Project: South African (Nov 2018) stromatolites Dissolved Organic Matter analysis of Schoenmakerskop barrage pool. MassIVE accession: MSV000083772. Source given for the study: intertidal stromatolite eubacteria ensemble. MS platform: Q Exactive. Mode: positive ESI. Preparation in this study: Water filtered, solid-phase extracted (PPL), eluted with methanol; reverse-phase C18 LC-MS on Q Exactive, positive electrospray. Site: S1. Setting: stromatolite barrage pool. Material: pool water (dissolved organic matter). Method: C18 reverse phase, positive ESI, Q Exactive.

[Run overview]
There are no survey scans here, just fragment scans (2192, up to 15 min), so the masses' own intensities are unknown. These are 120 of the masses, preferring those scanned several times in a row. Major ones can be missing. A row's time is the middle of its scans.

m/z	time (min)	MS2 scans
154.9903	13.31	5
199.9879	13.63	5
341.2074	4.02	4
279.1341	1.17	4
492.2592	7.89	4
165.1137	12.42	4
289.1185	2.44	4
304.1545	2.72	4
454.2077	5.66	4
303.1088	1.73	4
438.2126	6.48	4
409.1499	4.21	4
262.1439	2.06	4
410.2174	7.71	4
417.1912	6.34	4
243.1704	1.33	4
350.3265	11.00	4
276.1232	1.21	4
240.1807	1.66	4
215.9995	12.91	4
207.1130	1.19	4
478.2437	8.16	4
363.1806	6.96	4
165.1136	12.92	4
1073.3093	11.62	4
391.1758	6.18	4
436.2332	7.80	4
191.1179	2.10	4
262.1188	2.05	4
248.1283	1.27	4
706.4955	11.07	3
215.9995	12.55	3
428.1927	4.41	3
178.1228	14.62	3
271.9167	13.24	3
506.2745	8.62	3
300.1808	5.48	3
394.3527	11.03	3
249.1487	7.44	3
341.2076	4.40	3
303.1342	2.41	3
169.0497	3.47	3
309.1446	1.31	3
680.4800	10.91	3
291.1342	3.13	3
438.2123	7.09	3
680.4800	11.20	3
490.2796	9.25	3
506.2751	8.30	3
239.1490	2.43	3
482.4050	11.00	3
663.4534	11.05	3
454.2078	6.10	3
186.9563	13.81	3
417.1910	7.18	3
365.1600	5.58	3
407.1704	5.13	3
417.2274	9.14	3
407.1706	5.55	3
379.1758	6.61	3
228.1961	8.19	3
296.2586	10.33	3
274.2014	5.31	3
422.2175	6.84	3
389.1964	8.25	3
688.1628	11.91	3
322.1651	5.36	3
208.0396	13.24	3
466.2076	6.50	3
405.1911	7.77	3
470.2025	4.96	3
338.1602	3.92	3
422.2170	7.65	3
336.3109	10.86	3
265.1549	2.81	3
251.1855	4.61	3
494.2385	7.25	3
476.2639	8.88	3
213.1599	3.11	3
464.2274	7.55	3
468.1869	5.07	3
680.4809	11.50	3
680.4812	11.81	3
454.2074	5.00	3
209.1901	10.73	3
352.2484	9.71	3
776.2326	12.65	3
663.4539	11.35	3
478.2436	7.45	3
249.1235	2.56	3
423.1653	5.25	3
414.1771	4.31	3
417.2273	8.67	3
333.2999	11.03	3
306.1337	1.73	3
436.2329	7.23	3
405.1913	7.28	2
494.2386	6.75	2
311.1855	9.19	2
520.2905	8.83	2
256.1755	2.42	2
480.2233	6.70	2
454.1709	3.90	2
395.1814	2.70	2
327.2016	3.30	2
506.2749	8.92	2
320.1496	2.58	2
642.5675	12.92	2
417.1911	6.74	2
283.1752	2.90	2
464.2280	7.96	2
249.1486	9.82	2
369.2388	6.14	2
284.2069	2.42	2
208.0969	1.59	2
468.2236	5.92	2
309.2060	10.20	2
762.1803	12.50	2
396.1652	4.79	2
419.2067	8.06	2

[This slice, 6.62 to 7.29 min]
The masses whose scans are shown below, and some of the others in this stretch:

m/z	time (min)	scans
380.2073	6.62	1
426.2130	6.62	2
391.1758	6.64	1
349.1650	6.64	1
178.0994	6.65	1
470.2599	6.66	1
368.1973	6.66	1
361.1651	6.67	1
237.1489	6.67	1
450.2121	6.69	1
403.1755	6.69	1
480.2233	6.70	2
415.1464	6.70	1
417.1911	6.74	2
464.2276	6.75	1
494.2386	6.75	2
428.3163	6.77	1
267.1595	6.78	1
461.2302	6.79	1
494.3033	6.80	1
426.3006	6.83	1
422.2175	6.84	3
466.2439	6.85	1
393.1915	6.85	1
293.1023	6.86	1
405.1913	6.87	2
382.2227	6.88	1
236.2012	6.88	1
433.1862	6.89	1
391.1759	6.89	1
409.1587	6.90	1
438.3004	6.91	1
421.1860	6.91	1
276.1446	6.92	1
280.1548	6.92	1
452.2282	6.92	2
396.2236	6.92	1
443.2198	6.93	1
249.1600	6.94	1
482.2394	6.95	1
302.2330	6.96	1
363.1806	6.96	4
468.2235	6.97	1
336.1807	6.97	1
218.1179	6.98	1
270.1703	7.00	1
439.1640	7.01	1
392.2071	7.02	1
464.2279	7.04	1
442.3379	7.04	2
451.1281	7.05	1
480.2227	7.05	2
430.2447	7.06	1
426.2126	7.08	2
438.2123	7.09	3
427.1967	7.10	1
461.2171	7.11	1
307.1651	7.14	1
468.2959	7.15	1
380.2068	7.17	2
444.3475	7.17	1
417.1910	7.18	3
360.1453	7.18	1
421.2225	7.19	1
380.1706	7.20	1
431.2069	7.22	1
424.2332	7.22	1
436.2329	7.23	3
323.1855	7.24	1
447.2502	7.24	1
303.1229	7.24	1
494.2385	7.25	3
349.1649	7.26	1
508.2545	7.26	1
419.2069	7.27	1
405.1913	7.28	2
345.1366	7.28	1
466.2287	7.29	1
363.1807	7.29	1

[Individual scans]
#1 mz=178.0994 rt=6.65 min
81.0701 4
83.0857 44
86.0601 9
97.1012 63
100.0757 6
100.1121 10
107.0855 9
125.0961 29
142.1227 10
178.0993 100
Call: [M+H]+ of C8H16ClNO; best candidate, uncertain: 8-chlorooctanamide, NC(=O)CCCCCCCCl. Class: Fatty Acyls.
Peaks:
178.0993: C8H17ClNO+ precursor
142.1227: C8H16NO+ loss of HCl
100.1121: C6H14N+ loss of C2H3ClO
100.0757: C5H10NO+ loss of C3H7Cl
97.1012: C7H13+ loss of CH4ClNO
86.0601: C4H8NO+ loss of C4H9Cl
83.0857: C6H11+ loss of C2H6ClNO
81.0701: C6H9+
Ranked candidates for C8H16ClNO [M+H]+:
8-chlorooctanamide, NC(=O)CCCCCCCCl: 64%
something else: 36%

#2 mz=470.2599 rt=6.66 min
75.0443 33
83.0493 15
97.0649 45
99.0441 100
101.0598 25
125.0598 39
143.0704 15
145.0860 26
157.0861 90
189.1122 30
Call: C20H40NO11+; most likely C20H36O11 as [M+NH4]+. No structure assigned.
Peaks:
189.1122: C9H17O4+
157.0861: C8H13O3+
145.0860: C7H13O3+
143.0704: C7H11O3+
125.0598: C7H9O2+
101.0598: C5H9O2+
99.0441: C5H7O2+
97.0649: C6H9O+
83.0493: C5H7O+
75.0443: C3H7O2+
Ranked candidates for C20H36O11 [M+NH4]+:
COC1OC(C)C(OC)C(C)(OC2OC(CO)C(OC)C(OC)C2OC(C)=O)C1OC: 10%
something else: 90%

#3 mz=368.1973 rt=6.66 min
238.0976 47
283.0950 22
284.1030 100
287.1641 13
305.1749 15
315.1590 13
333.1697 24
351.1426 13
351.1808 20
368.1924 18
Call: Tentative composition C21H26N3O3+.
Peaks:
368.1924: C21H26N3O3+ precursor
287.1641: C18H23O3+ loss of C3H3N3
284.1030: C15H14N3O3+ loss of C6H12
283.0950: C15H13N3O3+•
238.0976: C14H12N3O+

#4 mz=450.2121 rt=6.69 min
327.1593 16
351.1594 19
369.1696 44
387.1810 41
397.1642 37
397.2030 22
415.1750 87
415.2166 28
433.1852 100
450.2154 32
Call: Tentative composition C23H32NO8+.
Peaks:
450.2154: C23H32NO8+ precursor
433.1852: C23H29O8+ loss of NH3
415.1750: C23H27O7+ loss of H2O + NH3
397.1642: C23H25O6+ loss of 2 H2O + NH3
387.1810: C22H27O6+ loss of CH5NO2
369.1696: C22H25O5+
351.1594: C22H23O4+
327.1593: C20H23O4+
Ranked candidates for C23H28O8 [M+NH4]+:
CC1(C)OC(=O)C=CC2(C)C1CC(=O)C1(C)C2CCC2(C)C(C(=O)O)OC(=O)C3OC321: 23%
something else: 77%

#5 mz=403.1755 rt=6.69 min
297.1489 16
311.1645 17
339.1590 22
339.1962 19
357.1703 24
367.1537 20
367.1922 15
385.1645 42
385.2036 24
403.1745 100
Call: C22H27O7+; most likely C22H26O7 as [M+H]+. No structure assigned. A better scan would help confirm this.
Peaks:
403.1745: C22H27O7+ precursor
385.1645: C22H25O6+ loss of H2O
367.1537: C22H23O5+ loss of 2 H2O
357.1703: C21H25O5+ loss of CH2O2
339.1590: C21H23O4+ loss of CH2O2 + H2O
311.1645: C20H23O3+ loss of C2H4O4
297.1489: C19H21O3+

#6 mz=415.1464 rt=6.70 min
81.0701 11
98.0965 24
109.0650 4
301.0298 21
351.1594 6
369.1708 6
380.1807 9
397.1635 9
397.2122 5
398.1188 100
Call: Precursor loses NH3 to 398.1188. Tentative formulas, best first: C16H23N4O9+, score 0.84; C22H21F2N2O4+, score 0.09. Under C16H23N4O9+: peaks explained: 398.1188 C16H20N3O9+, 301.0298 C10H9N2O9+, 109.0650 C7H9O+, 98.0965 C6H12N+, 81.0701 C6H9+. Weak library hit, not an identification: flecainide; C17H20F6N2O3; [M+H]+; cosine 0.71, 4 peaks.

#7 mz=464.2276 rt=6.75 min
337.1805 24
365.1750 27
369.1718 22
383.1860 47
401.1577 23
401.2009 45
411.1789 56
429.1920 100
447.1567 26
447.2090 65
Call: C24H34NO8+; most likely C24H30O8 as [M+NH4]+. No structure assigned.
Peaks:
429.1920: C24H29O7+ loss of H2O + NH3
411.1789: C24H27O6+ loss of 2 H2O + NH3
383.1860: C23H27O5+
365.1750: C23H25O4+
337.1805: C22H25O3+

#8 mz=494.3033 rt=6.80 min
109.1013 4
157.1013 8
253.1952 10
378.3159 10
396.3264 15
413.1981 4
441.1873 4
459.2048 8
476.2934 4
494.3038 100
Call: Precursor loses H2O to 476.2934, H3PO4 to 396.3264. By mass alone: 157.1013 C12H13+, 109.1013 C8H13+. Tentative formulas, best first: C27H45NO5P+, score 0.35. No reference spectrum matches.

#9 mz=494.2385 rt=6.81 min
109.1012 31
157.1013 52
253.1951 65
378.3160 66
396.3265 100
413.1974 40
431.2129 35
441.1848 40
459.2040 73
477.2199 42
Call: The ion is C25H36NO9+. A better scan would help confirm this.
Peaks:
253.1951: C19H25+
157.1013: C12H13+
109.1012: C8H13+

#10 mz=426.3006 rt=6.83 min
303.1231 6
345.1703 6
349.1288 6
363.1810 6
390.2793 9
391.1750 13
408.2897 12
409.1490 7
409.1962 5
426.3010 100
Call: C27H40NO3+; most likely C27H39NO3 as [M+H]+. No structure assigned.

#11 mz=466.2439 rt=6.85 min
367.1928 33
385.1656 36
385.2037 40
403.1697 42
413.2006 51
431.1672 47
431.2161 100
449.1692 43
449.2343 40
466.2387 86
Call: No confident formula. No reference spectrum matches.

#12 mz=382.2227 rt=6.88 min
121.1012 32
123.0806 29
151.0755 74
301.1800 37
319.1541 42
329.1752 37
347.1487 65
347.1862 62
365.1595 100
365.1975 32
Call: C20H32NO6+; most likely C20H28O6 as [M+NH4]+. No structure assigned.
Peaks:
347.1862: C20H27O5+ loss of H2O + NH3
329.1752: C20H25O4+ loss of 2 H2O + NH3
319.1541: C18H23O5+
301.1800: C19H25O3+
151.0755: C9H11O2+
123.0806: C8H11O+
121.1012: C9H13+

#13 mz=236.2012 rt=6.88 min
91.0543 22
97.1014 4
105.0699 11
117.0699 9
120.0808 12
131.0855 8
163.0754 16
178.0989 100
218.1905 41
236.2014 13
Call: C15H26NO+; most likely C15H25NO as [M+H]+. No structure assigned. Much of the strong signal is not assigned to this ion.

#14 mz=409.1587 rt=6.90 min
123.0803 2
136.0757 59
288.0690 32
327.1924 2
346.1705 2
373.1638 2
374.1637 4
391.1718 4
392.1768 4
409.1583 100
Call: Comes out with scan 12, and the two masses fit one molecule, C20H28O6, as [M+NH4]+ there and [M+2Na-H]+ here. From this scan alone: By mass alone: 136.0757 C8H10NO+. Commonly read as 136.0757 (tyrosine immonium), though other structures fit. Tentative formulas, best first: C23H25N2O3S+, score 0.24. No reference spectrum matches.

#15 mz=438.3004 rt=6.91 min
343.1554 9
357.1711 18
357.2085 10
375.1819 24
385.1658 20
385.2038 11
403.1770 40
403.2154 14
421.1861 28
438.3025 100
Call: No confident formula. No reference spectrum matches.

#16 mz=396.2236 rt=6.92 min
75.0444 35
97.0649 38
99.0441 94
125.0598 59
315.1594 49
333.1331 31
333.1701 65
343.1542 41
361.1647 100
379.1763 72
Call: The ion is C17H34NO9+. A better scan would help confirm this. Much of the strong signal is not assigned to this ion.

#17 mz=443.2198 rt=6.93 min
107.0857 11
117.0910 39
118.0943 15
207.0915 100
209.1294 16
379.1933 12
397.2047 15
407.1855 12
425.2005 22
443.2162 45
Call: Tentative composition C25H27N6O2+. This ion alone may not settle the call.
Peaks:
443.2162: C25H27N6O2+ precursor
209.1294: C11H17N2O2+
207.0915: C14H11N2+
117.0910: C6H13O2+
107.0857: C8H11+

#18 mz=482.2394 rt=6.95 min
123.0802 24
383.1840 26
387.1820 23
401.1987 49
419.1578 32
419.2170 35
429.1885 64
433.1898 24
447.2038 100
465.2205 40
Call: C24H36NO9+; most likely C24H32O9 as [M+NH4]+. No structure assigned.
Peaks:
383.1840: C23H27O5+
123.0802: C8H11O+

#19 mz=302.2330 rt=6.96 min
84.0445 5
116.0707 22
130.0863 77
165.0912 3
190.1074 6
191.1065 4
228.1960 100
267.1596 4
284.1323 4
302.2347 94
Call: Tentative formulas, best first: C16H32NO4+, score 0.77. Under C16H32NO4+: assigned product ions: 228.1960 C13H26NO2+, 190.1074 C8H16NO4+, 130.0863 C6H12NO2+, 116.0707 C5H10NO2+, 84.0445 C4H6NO+. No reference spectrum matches.

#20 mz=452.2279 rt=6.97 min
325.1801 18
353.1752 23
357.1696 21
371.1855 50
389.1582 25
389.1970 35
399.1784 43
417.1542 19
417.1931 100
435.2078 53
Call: C23H34NO8+; most likely C23H30O8 as [M+NH4]+. No structure assigned.
Peaks:
389.1970: C22H29O6+ loss of CH5NO2
389.1582: C21H25O7+
371.1855: C22H27O5+
357.1696: C21H25O5+
353.1752: C22H25O4+
325.1801: C21H25O3+

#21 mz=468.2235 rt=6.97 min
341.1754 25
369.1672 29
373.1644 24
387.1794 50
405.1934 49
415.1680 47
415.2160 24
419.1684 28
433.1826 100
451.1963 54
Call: C23H34NO9+; most likely C23H30O9 as [M+NH4]+. No structure assigned.
Peaks:
451.1963: C23H31O9+ loss of NH3
387.1794: C22H27O6+
373.1644: C21H25O6+
341.1754: C21H25O4+

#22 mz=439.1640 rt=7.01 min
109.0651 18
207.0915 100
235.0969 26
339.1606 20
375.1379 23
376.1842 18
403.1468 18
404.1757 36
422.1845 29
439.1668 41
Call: C22H24ClN6O2+; most likely C22H23ClN6O2 as [M+H]+. No structure assigned. Class: Azoles. A better scan would help confirm this.
Peaks:
439.1668: C22H24ClN6O2+ precursor
339.1606: C22H19N4+
235.0969: C14H11N4+
207.0915: C14H11N2+
109.0651: C7H9O+
Ranked candidates for C22H23ClN6O2 [M+H]+:
CCCC(O)c1nc(Cl)c(CO)n1Cc1ccc(-c2ccccc2-c2nn[nH]n2)cc1: 13%
CC(O)CCc1nc(Cl)c(CO)n1Cc1ccc(-c2ccccc2-c2nn[nH]n2)cc1: 11%
something else: 76%

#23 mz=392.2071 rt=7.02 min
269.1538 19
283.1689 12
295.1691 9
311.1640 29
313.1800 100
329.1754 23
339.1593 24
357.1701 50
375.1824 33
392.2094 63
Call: Precursor loses H2O + NH3 to 357.1701. No confident formula. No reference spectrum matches.

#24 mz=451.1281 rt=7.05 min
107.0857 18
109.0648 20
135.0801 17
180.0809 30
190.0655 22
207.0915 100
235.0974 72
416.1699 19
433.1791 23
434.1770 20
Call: By mass alone: 135.0801 C9H11O+, 109.0648 C7H9O+, 107.0857 C8H11+. Tentative formulas, best first: C19H23N4O7S+, score 0.12. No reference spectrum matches.

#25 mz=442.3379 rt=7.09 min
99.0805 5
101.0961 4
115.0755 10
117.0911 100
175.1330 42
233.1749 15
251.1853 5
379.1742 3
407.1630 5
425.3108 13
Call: [M+NH4]+ of C21H44O8, probably PPG (7), CC(O)COC(C)COC(C)COC(C)COC(C)COC(C)COC(C)CO.
Peaks:
425.3108: C21H45O8+ loss of NH3
251.1853: C12H27O5+
233.1749: C12H25O4+
175.1330: C9H19O3+
117.0911: C6H13O2+
115.0755: C6H11O2+
99.0805: C6H11O+
Ranked candidates for C21H44O8 [M+NH4]+:
PPG (7), CC(O)COC(C)COC(C)COC(C)COC(C)COC(C)COC(C)CO: 74%
CC(O)COCC(C)OCC(C)OCC(C)OCC(C)OCC(C)OCC(C)O: 4%
something else: 22%

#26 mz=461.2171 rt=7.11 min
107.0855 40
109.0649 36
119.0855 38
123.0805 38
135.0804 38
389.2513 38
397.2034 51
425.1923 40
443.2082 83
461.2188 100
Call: C25H33O8+; most likely C25H32O8 as [M+H]+. No structure assigned.
Peaks:
461.2188: C25H33O8+ precursor
135.0804: C9H11O+
123.0805: C8H11O+
119.0855: C9H11+
109.0649: C7H9O+
107.0855: C8H11+

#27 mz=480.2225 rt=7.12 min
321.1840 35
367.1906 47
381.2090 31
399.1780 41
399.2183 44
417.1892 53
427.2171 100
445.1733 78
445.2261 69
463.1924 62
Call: C24H34NO9+; most likely C24H30O9 as [M+NH4]+. No structure assigned.
Peaks:
367.1906: C23H27O4+
321.1840: C22H25O2+

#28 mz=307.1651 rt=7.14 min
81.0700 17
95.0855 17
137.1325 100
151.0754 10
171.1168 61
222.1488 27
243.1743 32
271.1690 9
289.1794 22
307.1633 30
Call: Tentative composition C16H23N2O4+. This ion alone may not settle the call.
Peaks:
307.1633: C16H23N2O4+ precursor
222.1488: C13H20NO2+ loss of C3H3NO2
171.1168: C13H15+
151.0754: C9H11O2+
137.1325: C10H17+
95.0855: C7H11+
81.0700: C6H9+

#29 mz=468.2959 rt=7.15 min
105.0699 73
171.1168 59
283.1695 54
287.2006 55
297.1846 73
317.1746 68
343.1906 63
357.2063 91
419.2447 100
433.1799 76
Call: C25H42NO7+; most likely C25H38O7 as [M+NH4]+. No structure assigned.
Peaks:
357.2063: C22H29O4+
287.2006: C19H27O2+
171.1168: C13H15+
105.0699: C8H9+

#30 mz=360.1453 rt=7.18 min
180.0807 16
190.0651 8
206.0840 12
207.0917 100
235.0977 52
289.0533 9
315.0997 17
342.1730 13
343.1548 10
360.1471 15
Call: C20H18N5O2+; most likely C20H17N5O2 as [M+H]+. No structure assigned. Class: Benzene and substituted derivatives. A better scan would help confirm this.
Peaks:
360.1471: C20H18N5O2+ precursor
315.0997: C19H13N3O2+•
235.0977: C14H11N4+
207.0917: C14H11N2+
206.0840: C14H10N2+•
190.0651: C14H8N+
180.0807: C13H10N+

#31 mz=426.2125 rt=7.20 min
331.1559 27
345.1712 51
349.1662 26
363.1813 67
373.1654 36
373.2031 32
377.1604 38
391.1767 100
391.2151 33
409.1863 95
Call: C21H32NO8+; most likely C21H28O8 as [M+NH4]+. No structure assigned.
Peaks:
409.1863: C21H29O8+ loss of NH3
377.1604: C20H25O7+
373.1654: C21H25O6+ loss of 2 H2O + NH3
363.1813: C20H27O6+ loss of CH5NO2

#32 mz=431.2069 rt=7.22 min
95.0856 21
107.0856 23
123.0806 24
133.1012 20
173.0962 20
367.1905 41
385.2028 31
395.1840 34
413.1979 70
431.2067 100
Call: C24H31O7+; most likely C24H30O7 as [M+H]+. No structure assigned.
Peaks:
431.2067: C24H31O7+ precursor
395.1840: C24H27O5+ loss of 2 H2O
367.1905: C23H27O4+ loss of CH2O2 + H2O
173.0962: C12H13O+
133.1012: C10H13+
123.0806: C8H11O+
107.0856: C8H11+
95.0856: C7H11+
Ranked candidates for C24H30O7 [M+H]+:
Terretonin C, C=C1CC2(O)C3(C)CCC(=O)C(C)(C)C3=C(O)C(=O)C2(C)C2C(=O)OC(C)C(=O)C12C: 31%
CC1OC2OC(=O)C3(C)CC4C(C)C5=CC(=O)OC(C)(C)C5=CC(O)C4(C)C(C1=O)C23 (in silico): 4%
C=C1CC2C3(C)C(=C(O)C(=O)C2(C)C2C(=O)OC(C)C(=O)C12C)C(C)(C)C(=O)CC3O (in silico): 4%
something else: 61%

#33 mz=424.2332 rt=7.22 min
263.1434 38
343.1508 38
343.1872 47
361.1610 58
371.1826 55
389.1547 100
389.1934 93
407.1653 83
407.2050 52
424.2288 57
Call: The ion is C22H34NO7+. A better scan would help confirm this.

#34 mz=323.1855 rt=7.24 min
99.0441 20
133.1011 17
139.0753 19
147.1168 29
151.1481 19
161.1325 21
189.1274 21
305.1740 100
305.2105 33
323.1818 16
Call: C18H27O5+; most likely C18H26O5 as [M+H]+. No structure assigned.
Peaks:
323.1818: C18H27O5+ precursor
305.1740: C18H25O4+ loss of H2O
189.1274: C13H17O+
161.1325: C12H17+
151.1481: C11H19+
147.1168: C11H15+
139.0753: C8H11O2+
133.1011: C10H13+
99.0441: C5H7O2+

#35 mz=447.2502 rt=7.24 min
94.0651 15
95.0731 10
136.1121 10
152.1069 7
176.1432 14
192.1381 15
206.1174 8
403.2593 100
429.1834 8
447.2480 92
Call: Precursor loses CO2 to 403.2593. By mass alone: 152.1069 C9H14NO+, 136.1121 C9H14N+, 94.0651 C6H8N+. Tentative formulas, best first: C24H35N2O6+, score 0.10. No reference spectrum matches.

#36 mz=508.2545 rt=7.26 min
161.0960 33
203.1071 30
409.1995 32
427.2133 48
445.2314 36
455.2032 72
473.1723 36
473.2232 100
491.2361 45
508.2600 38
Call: The ion is C26H38NO9+.
Peaks:
508.2600: C26H38NO9+ precursor
445.2314: C21H35NO9+•
409.1995: C25H29O5+
203.1071: C13H15O2+
161.0960: C11H13O+

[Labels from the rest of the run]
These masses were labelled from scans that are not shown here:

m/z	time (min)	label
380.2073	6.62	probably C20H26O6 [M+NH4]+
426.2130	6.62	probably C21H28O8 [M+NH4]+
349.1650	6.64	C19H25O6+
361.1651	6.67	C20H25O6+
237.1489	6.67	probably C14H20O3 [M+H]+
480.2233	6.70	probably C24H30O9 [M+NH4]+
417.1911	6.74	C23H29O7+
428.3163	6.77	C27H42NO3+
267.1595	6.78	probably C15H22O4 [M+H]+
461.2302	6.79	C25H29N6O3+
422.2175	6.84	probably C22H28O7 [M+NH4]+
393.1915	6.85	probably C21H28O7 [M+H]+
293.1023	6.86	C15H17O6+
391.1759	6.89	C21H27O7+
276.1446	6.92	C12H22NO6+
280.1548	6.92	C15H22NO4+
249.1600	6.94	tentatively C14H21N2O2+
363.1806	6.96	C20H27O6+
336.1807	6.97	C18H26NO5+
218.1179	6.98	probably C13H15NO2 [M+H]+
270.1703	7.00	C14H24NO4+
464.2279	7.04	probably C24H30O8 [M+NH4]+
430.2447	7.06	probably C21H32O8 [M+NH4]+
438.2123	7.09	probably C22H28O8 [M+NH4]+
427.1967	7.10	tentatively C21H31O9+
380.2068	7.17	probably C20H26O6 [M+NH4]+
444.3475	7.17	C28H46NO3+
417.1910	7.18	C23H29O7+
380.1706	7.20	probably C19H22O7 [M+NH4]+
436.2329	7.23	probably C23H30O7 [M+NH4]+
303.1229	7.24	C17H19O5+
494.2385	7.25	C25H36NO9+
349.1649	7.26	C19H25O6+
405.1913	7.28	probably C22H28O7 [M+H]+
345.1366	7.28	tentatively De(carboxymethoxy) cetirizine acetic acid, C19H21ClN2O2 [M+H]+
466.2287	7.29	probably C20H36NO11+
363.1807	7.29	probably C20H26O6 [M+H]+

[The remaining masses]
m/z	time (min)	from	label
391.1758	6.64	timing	probably [M+H-H2O]+ of the molecule that gives 426.2130 (C21H28O8)
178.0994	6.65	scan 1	tentatively 8-chlorooctanamide, C8H16ClNO [M+H]+
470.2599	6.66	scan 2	probably C20H36O11 [M+NH4]+
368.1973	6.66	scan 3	tentatively C21H26N3O3+
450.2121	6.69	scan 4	tentatively C23H32NO8+
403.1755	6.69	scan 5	probably C22H26O7 [M+H]+
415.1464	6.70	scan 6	unassigned
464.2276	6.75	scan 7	probably C24H30O8 [M+NH4]+
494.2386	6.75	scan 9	probably C25H36NO9+
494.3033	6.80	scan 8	unassigned
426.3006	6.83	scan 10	probably C27H39NO3 [M+H]+
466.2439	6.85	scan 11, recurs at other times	unassigned (perhaps background, or a peak's tail)
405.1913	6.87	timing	probably [M+H]+ of the molecule that gives 422.2175 (C22H28O7)
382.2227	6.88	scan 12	probably C20H28O6 [M+NH4]+
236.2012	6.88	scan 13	probably C15H25NO [M+H]+ (the spectrum may be mixed)
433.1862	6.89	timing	probably [M+H-H2O]+ of the molecule that gives 468.2235 (C23H30O9)
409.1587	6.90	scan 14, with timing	probably [M+2Na-H]+ of the molecule that gives 382.2227 (C20H28O6)
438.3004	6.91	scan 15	unassigned
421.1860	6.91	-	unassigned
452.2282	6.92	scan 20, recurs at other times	probably C23H30O8 [M+NH4]+ (perhaps background, or a peak's tail)
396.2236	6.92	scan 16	probably C17H34NO9+ (the spectrum may be mixed)
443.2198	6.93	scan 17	tentatively C25H27N6O2+
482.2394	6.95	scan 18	probably C24H32O9 [M+NH4]+
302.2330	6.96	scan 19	unassigned
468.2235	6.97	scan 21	probably C23H30O9 [M+NH4]+
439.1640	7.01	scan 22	probably C22H23ClN6O2 [M+H]+
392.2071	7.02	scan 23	unassigned
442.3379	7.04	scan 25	likely PPG (7), C21H44O8 [M+NH4]+, usually a lab contaminant
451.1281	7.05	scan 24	unassigned
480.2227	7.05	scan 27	probably C24H30O9 [M+NH4]+
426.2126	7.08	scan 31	probably C21H28O8 [M+NH4]+
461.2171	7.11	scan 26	probably C25H32O8 [M+H]+
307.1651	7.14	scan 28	tentatively C16H23N2O4+
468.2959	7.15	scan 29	probably C25H38O7 [M+NH4]+
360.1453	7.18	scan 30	probably C20H17N5O2 [M+H]+
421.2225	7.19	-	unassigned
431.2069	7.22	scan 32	probably C24H30O7 [M+H]+
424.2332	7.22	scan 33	probably C22H34NO7+
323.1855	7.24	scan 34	probably C18H26O5 [M+H]+
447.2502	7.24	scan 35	unassigned
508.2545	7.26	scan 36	C26H38NO9+
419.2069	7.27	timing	probably [M+H]+ of the molecule that gives 436.2329 (C23H30O7)

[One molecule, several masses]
- At 6.62 min, 2 masses probably come from one molecule, C21H28O8: 426.2130 [M+NH4]+ and 391.1758 [M+H-H2O]+.
- At 6.84 min, 2 masses probably come from one molecule, C22H28O7: 422.2175 [M+NH4]+ and 405.1913 [M+H]+.
- At 6.88 min, 2 masses probably come from one molecule, C20H28O6: 382.2227 [M+NH4]+ and 409.1587 [M+2Na-H]+.
- At 6.97 min, 2 masses probably come from one molecule, C23H30O9: 468.2235 [M+NH4]+ and 433.1862 [M+H-H2O]+.
- At 7.23 min, 2 masses probably come from one molecule, C23H30O7: 436.2329 [M+NH4]+ and 419.2069 [M+H]+.